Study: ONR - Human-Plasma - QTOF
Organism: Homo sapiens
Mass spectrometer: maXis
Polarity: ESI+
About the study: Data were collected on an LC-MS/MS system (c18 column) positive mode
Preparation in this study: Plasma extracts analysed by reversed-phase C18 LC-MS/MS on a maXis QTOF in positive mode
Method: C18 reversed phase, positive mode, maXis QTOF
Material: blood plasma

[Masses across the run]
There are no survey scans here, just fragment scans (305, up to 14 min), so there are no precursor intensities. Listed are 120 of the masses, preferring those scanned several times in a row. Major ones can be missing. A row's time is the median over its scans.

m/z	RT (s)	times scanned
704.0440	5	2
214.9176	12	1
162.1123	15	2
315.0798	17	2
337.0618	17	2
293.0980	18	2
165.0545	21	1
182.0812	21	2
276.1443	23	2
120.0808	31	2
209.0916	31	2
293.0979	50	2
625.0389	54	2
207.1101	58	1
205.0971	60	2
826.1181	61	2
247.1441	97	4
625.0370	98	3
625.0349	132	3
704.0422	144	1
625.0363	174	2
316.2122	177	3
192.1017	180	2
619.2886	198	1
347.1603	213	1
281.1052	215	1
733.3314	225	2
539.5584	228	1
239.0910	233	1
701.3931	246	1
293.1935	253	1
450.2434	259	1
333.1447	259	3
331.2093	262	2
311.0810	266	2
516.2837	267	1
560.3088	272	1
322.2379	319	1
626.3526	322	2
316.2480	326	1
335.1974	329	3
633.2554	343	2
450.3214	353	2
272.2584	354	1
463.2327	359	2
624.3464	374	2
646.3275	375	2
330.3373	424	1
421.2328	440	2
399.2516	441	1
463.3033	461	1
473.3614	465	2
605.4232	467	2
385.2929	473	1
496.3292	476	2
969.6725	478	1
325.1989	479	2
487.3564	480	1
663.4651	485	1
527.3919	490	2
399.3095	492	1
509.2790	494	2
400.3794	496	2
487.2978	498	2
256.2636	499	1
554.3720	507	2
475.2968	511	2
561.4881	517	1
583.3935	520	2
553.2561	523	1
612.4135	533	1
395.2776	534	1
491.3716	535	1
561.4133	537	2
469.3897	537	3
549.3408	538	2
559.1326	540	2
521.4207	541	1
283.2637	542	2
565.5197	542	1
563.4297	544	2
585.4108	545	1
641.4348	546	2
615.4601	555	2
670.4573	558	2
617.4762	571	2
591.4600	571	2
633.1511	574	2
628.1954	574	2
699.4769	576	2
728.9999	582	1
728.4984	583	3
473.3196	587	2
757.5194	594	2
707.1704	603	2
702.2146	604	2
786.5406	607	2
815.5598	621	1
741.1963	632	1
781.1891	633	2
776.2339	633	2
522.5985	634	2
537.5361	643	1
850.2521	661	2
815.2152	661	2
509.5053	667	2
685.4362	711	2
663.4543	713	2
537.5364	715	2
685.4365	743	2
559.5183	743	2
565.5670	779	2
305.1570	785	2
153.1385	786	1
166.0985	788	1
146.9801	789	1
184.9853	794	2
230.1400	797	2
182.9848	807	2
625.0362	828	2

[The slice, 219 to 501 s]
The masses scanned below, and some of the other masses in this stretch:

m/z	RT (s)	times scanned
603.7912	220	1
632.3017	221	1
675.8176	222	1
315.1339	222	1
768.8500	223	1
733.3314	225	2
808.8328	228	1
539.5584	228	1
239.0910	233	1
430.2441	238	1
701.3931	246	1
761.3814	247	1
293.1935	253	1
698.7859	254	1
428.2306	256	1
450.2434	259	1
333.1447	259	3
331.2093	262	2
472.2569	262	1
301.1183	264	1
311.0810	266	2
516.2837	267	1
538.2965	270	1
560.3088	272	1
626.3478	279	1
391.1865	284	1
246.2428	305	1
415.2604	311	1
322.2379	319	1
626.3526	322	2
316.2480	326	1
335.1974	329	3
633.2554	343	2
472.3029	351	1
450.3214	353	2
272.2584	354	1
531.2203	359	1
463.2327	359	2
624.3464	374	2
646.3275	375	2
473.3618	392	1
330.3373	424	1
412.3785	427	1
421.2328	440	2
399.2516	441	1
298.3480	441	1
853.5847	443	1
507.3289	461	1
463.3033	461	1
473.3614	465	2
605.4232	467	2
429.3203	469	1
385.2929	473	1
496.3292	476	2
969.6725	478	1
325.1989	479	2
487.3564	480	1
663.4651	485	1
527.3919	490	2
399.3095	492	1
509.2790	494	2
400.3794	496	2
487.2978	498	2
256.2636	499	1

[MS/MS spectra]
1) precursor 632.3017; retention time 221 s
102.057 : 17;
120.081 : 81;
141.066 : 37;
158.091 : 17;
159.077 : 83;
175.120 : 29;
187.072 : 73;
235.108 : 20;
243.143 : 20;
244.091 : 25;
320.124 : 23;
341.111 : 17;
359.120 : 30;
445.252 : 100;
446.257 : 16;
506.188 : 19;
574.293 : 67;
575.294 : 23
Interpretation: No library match. No formula scored well. Small ions: 159.077 C6H11N2O3+, 141.066 C6H9N2O2+, 120.081 C8H10N+.

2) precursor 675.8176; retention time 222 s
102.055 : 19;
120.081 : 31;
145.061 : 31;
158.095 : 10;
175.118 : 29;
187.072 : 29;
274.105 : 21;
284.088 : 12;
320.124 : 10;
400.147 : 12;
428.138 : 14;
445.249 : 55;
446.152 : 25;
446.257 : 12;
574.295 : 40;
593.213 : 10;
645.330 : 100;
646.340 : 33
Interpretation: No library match. No formula scored well. Small ions: 145.061 C5H9N2O3+, 120.081 C8H10N+, 102.055 C4H8NO2+.

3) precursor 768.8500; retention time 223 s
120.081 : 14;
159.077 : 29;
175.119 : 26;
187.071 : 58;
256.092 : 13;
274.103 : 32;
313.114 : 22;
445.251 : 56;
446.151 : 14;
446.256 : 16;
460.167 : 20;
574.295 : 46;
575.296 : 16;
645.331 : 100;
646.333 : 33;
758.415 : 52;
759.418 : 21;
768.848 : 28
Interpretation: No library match. No formula scored well. Small ions: 120.081 C8H10N+.

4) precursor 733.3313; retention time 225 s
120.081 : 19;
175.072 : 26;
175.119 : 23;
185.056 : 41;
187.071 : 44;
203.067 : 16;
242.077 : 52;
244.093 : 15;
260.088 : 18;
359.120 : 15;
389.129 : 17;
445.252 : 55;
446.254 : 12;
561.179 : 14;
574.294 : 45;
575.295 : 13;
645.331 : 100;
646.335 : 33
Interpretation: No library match. No formula scored well. Small ions: 120.081 C8H10N+.

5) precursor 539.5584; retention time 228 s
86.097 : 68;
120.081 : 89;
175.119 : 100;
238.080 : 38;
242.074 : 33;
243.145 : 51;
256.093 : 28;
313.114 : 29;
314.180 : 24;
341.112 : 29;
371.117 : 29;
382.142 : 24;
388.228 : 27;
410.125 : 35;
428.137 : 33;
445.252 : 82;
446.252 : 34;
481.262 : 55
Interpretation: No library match. No formula scored well. Small ions: 120.081 C8H10N+, 86.097 C5H12N+.

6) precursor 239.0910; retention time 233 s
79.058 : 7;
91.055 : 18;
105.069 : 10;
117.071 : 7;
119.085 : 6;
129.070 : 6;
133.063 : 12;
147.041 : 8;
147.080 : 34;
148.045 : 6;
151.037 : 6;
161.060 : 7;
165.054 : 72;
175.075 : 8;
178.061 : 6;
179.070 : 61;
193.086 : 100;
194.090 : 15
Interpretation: Likely formula C12H14O5 ([M+H]+, ion C12H15O5+). (p = 0.77).
Possible structures for C12H14O5 [M+H]+ (probability):
- 3-carboxy-4-methyl-5-propylene-2-furanpropanoic acid, CC=Cc1oc(CCC(=O)O)c(C(=O)O)c1C (35%)
- 3,4-dimethyl-5-carboxyethyl-2-furanacrylic acid, Cc1c(C=CC(=O)O)oc(CCC(=O)O)c1C (5%)
- other (60%)
Fragment ions:
- 91.055 C7H7+
- 105.069 C8H9+
- 119.085 C9H11+
- 129.070 C10H9+
- 147.080 C10H11O+ loss of C2H4O4
- 161.060 C10H9O2+ loss of C2H6O3
- 165.054 C9H9O3+ loss of C3H6O2
- 175.075 C11H11O2+ loss of CH2O2 + H2O
- 179.070 C10H11O3+ loss of C2H4O2
- 193.086 C11H13O3+ loss of CH2O2

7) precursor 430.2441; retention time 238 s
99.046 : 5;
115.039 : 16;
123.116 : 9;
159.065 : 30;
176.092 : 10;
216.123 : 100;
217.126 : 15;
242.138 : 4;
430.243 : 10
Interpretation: [M+H]+ of C21H35NO8, probably COC(=O)CCC(=O)OCCN1C(C)(C)CC(OC(=O)CCC(=O)OC)CC1(C)C. (p = 0.78). Likely class: Carboxylic acids and derivatives.
Possible structures for C21H35NO8 [M+H]+ (probability):
- COC(=O)CCC(=O)OCCN1C(C)(C)CC(OC(=O)CCC(=O)OC)CC1(C)C (78%)
- other (22%)
Fragment ions:
- 115.039 C5H7O3+ (*C(=O)CCC(=O)OC)
- 159.065 C7H11O4+ (*CCOC(=O)CCC(=O)OC)
- 176.092 C7H14NO4+
- 216.123 C10H18NO4+
- 242.138 C12H20NO4+
- 430.243 C21H36NO8+ (precursor)

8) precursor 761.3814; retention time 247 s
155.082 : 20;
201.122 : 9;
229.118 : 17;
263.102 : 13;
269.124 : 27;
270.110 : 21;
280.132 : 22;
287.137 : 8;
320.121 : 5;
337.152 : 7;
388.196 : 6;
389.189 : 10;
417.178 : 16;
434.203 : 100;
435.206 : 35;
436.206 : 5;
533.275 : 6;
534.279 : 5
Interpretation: Best ion formula, uncertain: C35H53N8O11+. (p = 0.77). Likely class: Carboxylic acids and derivatives.
Possible structures for C35H52N8O11 [M+H]+ (probability):
- CCC(C)C(NC(=O)C(N)CC(=O)O)C(=O)NC(C(=O)N1CCCC1C(=O)NCC(=O)NC(CC(N)=O)C(=O)NC(Cc1ccccc1)C(=O)O)C(C)C (in silico) (10%)
- other (90%)
Fragment ions:
- 155.082 C7H11N2O2+
- 229.118 C10H17N2O4+
- 263.102 C13H15N2O4+
- 270.110 C12H12N7O+
- 280.132 C16H16N4O+•
- 337.152 C16H17N8O+
- 388.196 C18H30NO8+

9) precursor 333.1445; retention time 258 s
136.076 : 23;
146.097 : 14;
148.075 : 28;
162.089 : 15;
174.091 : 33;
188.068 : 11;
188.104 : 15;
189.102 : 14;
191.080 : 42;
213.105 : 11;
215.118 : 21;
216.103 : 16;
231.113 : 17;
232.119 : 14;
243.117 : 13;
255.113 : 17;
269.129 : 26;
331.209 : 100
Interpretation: Probably not a sample metabolite as such: calcium adduct ion, CaC11H25N4O5+. (p = 0.53)

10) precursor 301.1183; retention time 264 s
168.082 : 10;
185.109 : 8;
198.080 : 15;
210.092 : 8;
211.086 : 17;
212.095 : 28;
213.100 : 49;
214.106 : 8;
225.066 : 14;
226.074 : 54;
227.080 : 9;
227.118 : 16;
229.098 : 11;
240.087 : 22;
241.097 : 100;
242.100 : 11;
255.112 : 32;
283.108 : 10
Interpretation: Likely formula C16H16N2O4 ([M+H]+, ion C16H17N2O4+). (p = 0.77).
Fragment ions:
- 168.082 C12H10N+
- 211.086 C13H11N2O+ loss of C3H6O3
- 212.095 C13H12N2O+•
- 225.066 C13H9N2O2+ loss of C3H8O2
- 226.074 C13H10N2O2+•
- 227.118 C14H15N2O+ loss of C2H2O3
- 229.098 C13H13N2O2+ loss of C3H4O2
- 241.097 C14H13N2O2+ loss of C2H4O2
- 255.112 C15H15N2O2+ loss of CH2O2
- 283.108 C16H15N2O3+ loss of H2O

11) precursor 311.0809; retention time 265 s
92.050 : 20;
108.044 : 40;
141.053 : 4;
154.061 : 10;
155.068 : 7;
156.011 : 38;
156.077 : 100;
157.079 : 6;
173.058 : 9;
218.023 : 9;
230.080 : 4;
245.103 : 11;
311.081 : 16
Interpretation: [M+H]+ of C12H14N4O4S, probably Sulfadimethoxine, COc1cc(NS(=O)(=O)c2ccc(N)cc2)nc(OC)n1. (p = 0.79). Likely class: Benzene and substituted derivatives.
Possible structures for C12H14N4O4S [M+H]+ (probability):
- Sulfadimethoxine, COc1cc(NS(=O)(=O)c2ccc(N)cc2)nc(OC)n1 (79%)
- sulphamoprine, COc1cc(OC)nc(NS(=O)(=O)c2ccc(N)cc2)n1 (9%)
- Sulfadoxine, COc1ncnc(NS(=O)(=O)c2ccc(N)cc2)c1OC (5%)
- other (7%)
Fragment ions:
- 92.050 C6H6N+ (*c1ccc(N)cc1)
- 108.044 C6H6NO+
- 154.061 C6H8N3O2+ (*Nc1cc(OC)nc(OC)n1)
- 156.011 C6H6NO2S+ (*S(=O)(=O)c1ccc(N)cc1)
- 156.077 C6H10N3O2+ (*Nc1cc(OC)nc(OC)n1)
- 218.023 C6H8N3O4S+ (*S(=O)(=O)Nc1cc(OC)nc(OC)n1)
- 245.103 C12H13N4O2+ loss of H2O2S
- 311.081 C12H15N4O4S+ (precursor)

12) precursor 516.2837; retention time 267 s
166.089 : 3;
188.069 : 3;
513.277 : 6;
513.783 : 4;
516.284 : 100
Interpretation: Best ion formula, uncertain: C22H46NO10S+. This scan alone may not settle the call.

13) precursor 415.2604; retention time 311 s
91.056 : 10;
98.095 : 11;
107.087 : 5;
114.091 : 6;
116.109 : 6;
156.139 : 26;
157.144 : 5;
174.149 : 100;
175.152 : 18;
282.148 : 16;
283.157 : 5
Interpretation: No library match. No formula scored well. Small ions: 174.149 C9H20NO2+, 114.091 C6H12NO+.

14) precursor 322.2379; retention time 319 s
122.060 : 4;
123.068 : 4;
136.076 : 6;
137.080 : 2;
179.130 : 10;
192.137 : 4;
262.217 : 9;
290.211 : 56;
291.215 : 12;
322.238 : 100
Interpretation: Tentatively methyl 12-(5-hydroxy-6-methyl-2-pyridinyl)dodecanoate, COC(=O)CCCCCCCCCCCc1ccc(O)c(C)n1 or a related isomer (C19H31NO3, [M+H]+). (p = 0.50).
Possible structures for C19H31NO3 [M+H]+ (probability):
- methyl 12-(5-hydroxy-6-methyl-2-pyridinyl)dodecanoate, COC(=O)CCCCCCCCCCCc1ccc(O)c(C)n1 (27%)
- other (73%)
Fragment ions:
- 122.060 C7H8NO+
- 136.076 C8H10NO+
- 179.130 C11H17NO+•
- 262.217 C17H28NO+ loss of C2H4O2
- 290.211 C18H28NO2+ loss of CH4O
- 322.238 C19H32NO3+ (precursor)

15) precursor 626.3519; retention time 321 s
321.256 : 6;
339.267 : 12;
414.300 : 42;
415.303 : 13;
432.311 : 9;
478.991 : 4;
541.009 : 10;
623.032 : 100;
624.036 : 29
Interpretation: Likely formula C32H51NO11 ([M+H]+, ion C32H52NO11+). Much of the strong signal is not assigned to this ion.

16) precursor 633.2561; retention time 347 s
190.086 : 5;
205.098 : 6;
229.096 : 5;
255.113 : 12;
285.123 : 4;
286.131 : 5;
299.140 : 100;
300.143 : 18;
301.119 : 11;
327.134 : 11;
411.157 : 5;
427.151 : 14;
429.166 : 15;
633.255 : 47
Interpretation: Best ion formula, uncertain: C33H37N4O9+. (p = 0.66).
Fragment ions:
- 190.086 C11H12NO2+
- 205.098 C11H13N2O2+
- 255.113 C15H15N2O2+
- 285.123 C16H17N2O3+
- 299.140 C17H19N2O3+
- 301.119 C16H17N2O4+
- 327.134 C18H19N2O4+
- 427.151 C22H23N2O7+
- 429.166 C22H25N2O7+
- 633.255 C33H37N4O9+ (precursor)

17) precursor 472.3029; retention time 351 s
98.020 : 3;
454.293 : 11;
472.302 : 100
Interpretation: [M+Na]+ of C26H43NO5; probably Glycoursodeoxycholic acid, CC(CCC(=O)NCC(=O)O)C1CCC2C3C(O)CC4CC(O)CCC4(C)C3CCC12C or a near isomer. (p = 0.81). Likely class: Steroids and steroid derivatives.
Possible structures for C26H43NO5 [M+Na]+ (probability):
- Glycoursodeoxycholic acid, CC(CCC(=O)NCC(=O)O)C1CCC2C3C(O)CC4CC(O)CCC4(C)C3CCC12C (28%)
- glycodeoxycholic acid, CC(CCC(=O)NCC(=O)O)C1CCC2C3CCC4CC(O)CCC4(C)C3CC(O)C12C (11%)
- Glycohyodeoxycholic acid, CC(CCC(=O)NCC(=O)O)C1CCC2C3CC(O)C4CC(O)CCC4(C)C3CCC12C (5%)
- other (56%)
Fragment ions:
- 454.293 C26H41NNaO4+ loss of H2O
- 472.302 C26H43NNaO5+ (precursor)

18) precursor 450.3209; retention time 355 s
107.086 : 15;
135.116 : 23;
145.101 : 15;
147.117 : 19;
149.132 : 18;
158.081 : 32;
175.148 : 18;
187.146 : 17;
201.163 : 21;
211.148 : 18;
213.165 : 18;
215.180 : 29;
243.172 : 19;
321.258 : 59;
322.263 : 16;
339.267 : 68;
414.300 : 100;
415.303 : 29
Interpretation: Comes out with scan 17, and the two masses fit one molecule, C26H43NO5, as [M+Na]+ there and [M+H]+ here. [M+H]+ of C26H43NO5, probably Glycoursodeoxycholic acid, CC(CCC(=O)NCC(=O)O)C1CCC2C3C(O)CC4CC(O)CCC4(C)C3CCC12C. (p = 0.80). Likely class: Steroids and steroid derivatives.
Possible structures for C26H43NO5 [M+H]+ (probability):
- Glycoursodeoxycholic acid, CC(CCC(=O)NCC(=O)O)C1CCC2C3C(O)CC4CC(O)CCC4(C)C3CCC12C (80%)
- glycodeoxycholic acid, CC(CCC(=O)NCC(=O)O)C1CCC2C3CCC4CC(O)CCC4(C)C3CC(O)C12C (3%)
- other (17%)
Fragment ions:
- 107.086 C8H11+
- 135.116 C10H15+
- 145.101 C11H13+
- 147.117 C11H15+
- 149.132 C11H17+
- 158.081 C7H12NO3+ (*C(C)CCC(=O)NCC(=O)O)
- 175.148 C13H19+
- 211.148 C16H19+
- 213.165 C16H21+
- 215.180 C16H23+
- 321.258 C24H33+
- 339.267 C24H35O+
- 414.300 C26H40NO3+ loss of 2 H2O

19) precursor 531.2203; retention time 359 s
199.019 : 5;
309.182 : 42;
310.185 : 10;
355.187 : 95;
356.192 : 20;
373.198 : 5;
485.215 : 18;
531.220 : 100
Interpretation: Likely formula C26H36O10 ([M+Na]+, ion C26H36NaO10+). (p = 0.90).
Fragment ions:
- 309.182 C19H26NaO2+
- 355.187 C20H28NaO4+
- 373.198 C20H30NaO5+
- 485.215 C25H34NaO8+ loss of CH2O2
- 531.220 C26H36NaO10+ (precursor)

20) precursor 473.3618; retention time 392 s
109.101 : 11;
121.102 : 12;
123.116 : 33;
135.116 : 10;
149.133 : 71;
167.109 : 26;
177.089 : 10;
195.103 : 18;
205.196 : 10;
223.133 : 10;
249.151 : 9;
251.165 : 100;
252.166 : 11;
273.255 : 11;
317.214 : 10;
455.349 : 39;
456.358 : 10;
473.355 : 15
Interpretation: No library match. No formula scored well. Small ions: 149.133 C11H17+, 109.101 C8H13+.

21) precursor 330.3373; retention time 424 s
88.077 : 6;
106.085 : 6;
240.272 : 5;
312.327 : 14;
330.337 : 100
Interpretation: Composition C20H44NO2+; not identified further. This scan alone may not settle the call. (p = 0.94).
Fragment ions:
- 88.077 C4H10NO+
- 312.327 C20H42NO+ loss of H2O
- 330.337 C20H44NO2+ (precursor)

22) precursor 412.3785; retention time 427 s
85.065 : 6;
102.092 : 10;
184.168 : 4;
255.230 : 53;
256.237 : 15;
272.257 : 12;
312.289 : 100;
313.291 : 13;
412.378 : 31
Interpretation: Likely formula C25H49NO3 ([M+H]+, ion C25H50NO3+). (p = 0.88). Likely class: Fatty Acyls.
Possible structures for C25H49NO3 [M+H]+ (probability):
- CCCCCCCCCCCCCC(=O)OCCN1C(C)(C)CC(O)CC1(C)C (in silico) (18%)
- other (82%)
Fragment ions:
- 85.065 C5H9O+
- 102.092 C5H12NO+
- 272.257 C16H34NO2+
- 312.289 C19H38NO2+
- 412.378 C25H50NO3+ (precursor)

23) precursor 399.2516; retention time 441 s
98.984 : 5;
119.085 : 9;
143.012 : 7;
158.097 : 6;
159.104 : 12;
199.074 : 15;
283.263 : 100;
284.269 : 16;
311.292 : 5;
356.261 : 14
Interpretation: Best ion formula, uncertain: C18H40O7P+. Much of the strong signal is not assigned to this ion.

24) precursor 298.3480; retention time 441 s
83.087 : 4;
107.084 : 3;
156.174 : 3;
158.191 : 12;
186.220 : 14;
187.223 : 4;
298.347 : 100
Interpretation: Composition C20H44N+; not identified further. This scan alone may not settle the call.

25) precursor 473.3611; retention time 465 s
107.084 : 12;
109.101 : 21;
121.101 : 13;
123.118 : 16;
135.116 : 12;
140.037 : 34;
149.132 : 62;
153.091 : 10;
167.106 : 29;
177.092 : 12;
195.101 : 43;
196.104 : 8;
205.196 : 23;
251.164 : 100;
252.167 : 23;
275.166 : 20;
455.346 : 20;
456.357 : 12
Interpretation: Likely formula C30H48O4 ([M+H]+, ion C30H49O4+). (p = 0.82).
Fragment ions:
- 109.101 C8H13+
- 121.101 C9H13+
- 135.116 C10H15+
- 149.132 C11H17+
- 153.091 C9H13O2+
- 167.106 C10H15O2+
- 177.092 C11H13O2+
- 195.101 C11H15O3+
- 205.196 C15H25+
- 251.164 C15H23O3+

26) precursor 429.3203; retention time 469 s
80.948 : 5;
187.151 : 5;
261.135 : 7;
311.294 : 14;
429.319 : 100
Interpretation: Best ion formula, uncertain: C24H45O6+. This scan alone may not settle the call.

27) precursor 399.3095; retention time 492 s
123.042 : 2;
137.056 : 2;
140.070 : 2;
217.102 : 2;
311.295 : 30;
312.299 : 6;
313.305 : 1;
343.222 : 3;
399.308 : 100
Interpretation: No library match. Ranked ion formulas (unconfirmed): C23H43O5+, score 0.18.

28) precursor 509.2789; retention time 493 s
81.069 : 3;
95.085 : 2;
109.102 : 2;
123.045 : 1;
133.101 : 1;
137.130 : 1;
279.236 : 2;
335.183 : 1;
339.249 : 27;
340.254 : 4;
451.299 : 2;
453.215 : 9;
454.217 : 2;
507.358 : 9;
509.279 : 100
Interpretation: Best ion formula, uncertain: C29H43NaO4P+. Another ion of the same compound would help confirm this.

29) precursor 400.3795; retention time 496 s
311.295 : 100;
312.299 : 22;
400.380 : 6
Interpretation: Best ion formula, uncertain: C24H50NO3+. (p = 0.86).
Possible structures for C24H50NO3 [M]+ (probability):
- 2-hydroxyethyl-dimethyl-(2-octadecanoyloxyethyl)azanium, CCCCCCCCCCCCCCCCCC(=O)OCC[N+](C)(C)CCO (45%)
- other (55%)
Fragment ions:
- 311.295 C20H39O2+ loss of C4H11NO
- 400.380 C24H50NO3+ (precursor)

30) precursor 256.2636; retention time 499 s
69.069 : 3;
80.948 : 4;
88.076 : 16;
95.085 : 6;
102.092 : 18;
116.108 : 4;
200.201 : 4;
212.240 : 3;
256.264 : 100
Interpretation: Tentatively Palmitamide, CCCCCCCCCCCCCCCC(N)=O or a related isomer (C16H33NO, [M+H]+). (p = 0.60). Likely class: Fatty Acyls.
Possible structures for C16H33NO [M+H]+ (probability):
- Palmitamide, CCCCCCCCCCCCCCCC(N)=O (43%)
- other (57%)
Fragment ions:
- 69.069 C5H9+
- 88.076 C4H10NO+
- 95.085 C7H11+
- 102.092 C5H12NO+
- 116.108 C6H14NO+
- 200.201 C12H26NO+ loss of C4H8
- 256.264 C16H34NO+ (precursor)

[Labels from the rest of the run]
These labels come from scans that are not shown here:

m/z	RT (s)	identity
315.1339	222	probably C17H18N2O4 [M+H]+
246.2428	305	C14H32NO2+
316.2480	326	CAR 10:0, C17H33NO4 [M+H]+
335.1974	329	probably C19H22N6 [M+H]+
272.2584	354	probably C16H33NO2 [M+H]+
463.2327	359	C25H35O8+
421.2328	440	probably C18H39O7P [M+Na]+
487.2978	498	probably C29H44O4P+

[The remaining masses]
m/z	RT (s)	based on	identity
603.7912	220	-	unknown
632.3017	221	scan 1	unknown
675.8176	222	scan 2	unknown
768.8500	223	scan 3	unknown
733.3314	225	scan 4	unknown
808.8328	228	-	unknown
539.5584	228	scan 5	unknown
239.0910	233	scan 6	probably C12H14O5 [M+H]+
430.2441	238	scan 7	likely COC(=O)CCC(=O)OCCN1C(C)(C)CC(OC(=O)CCC(=O)OC)CC1(C)C, C21H35NO8 [M+H]+, usually a lab contaminant
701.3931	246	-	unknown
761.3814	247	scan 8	tentatively C35H53N8O11+
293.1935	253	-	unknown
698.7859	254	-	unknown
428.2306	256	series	likely a PEG-type polymer or detergent, one of a series with steps of C2H4O
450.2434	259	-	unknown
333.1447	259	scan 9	probably a calcium adduct ion
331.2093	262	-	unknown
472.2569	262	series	likely a PEG-type polymer or detergent, one of a series with steps of C2H4O
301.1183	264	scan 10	probably C16H16N2O4 [M+H]+
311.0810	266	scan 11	likely Sulfadimethoxine, C12H14N4O4S [M+H]+, often an added standard
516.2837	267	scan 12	tentatively C22H46NO10S+, in a PEG-type series, so probably a contaminant
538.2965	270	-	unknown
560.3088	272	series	likely a PEG-type polymer or detergent, one of a series with steps of C2H4O
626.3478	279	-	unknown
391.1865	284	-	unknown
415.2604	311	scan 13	unknown
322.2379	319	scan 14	tentatively methyl 12-(5-hydroxy-6-methyl-2-pyridinyl)dodecanoate or an isomer, C19H31NO3 [M+H]+
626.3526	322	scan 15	probably C32H51NO11 [M+H]+ (the spectrum may be mixed)
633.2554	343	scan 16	tentatively C33H37N4O9+
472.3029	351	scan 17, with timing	probably [M+Na]+ of the molecule that gives 450.3214 (likely Glycoursodeoxycholic acid)
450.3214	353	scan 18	likely Glycoursodeoxycholic acid, C26H43NO5 [M+H]+
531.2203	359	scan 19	probably C26H36O10 [M+Na]+
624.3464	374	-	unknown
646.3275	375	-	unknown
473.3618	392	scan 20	unknown
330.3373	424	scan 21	probably C20H44NO2+
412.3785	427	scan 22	probably C25H49NO3 [M+H]+
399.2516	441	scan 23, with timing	probably [M+H]+ of the molecule that gives 421.2328 (C18H39O7P)
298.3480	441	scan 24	probably C20H44N+
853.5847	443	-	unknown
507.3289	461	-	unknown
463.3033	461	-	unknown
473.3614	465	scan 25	probably C30H48O4 [M+H]+
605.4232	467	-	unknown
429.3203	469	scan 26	tentatively C24H45O6+
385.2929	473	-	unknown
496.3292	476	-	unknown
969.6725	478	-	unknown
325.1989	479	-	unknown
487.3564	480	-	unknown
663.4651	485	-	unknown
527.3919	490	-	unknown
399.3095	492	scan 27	unknown
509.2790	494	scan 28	tentatively C29H43NaO4P+
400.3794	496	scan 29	tentatively C24H50NO3+
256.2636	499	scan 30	tentatively Palmitamide or an isomer, C16H33NO [M+H]+, usually a lab contaminant

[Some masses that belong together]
- At 353 s, 2 masses probably come from one molecule, likely Glycoursodeoxycholic acid (C26H43NO5): 450.3214 [M+H]+ and 472.3029 [M+Na]+.
- At 440 s, 2 masses probably come from one molecule, C18H39O7P: 421.2328 [M+Na]+ and 399.2516 [M+H]+.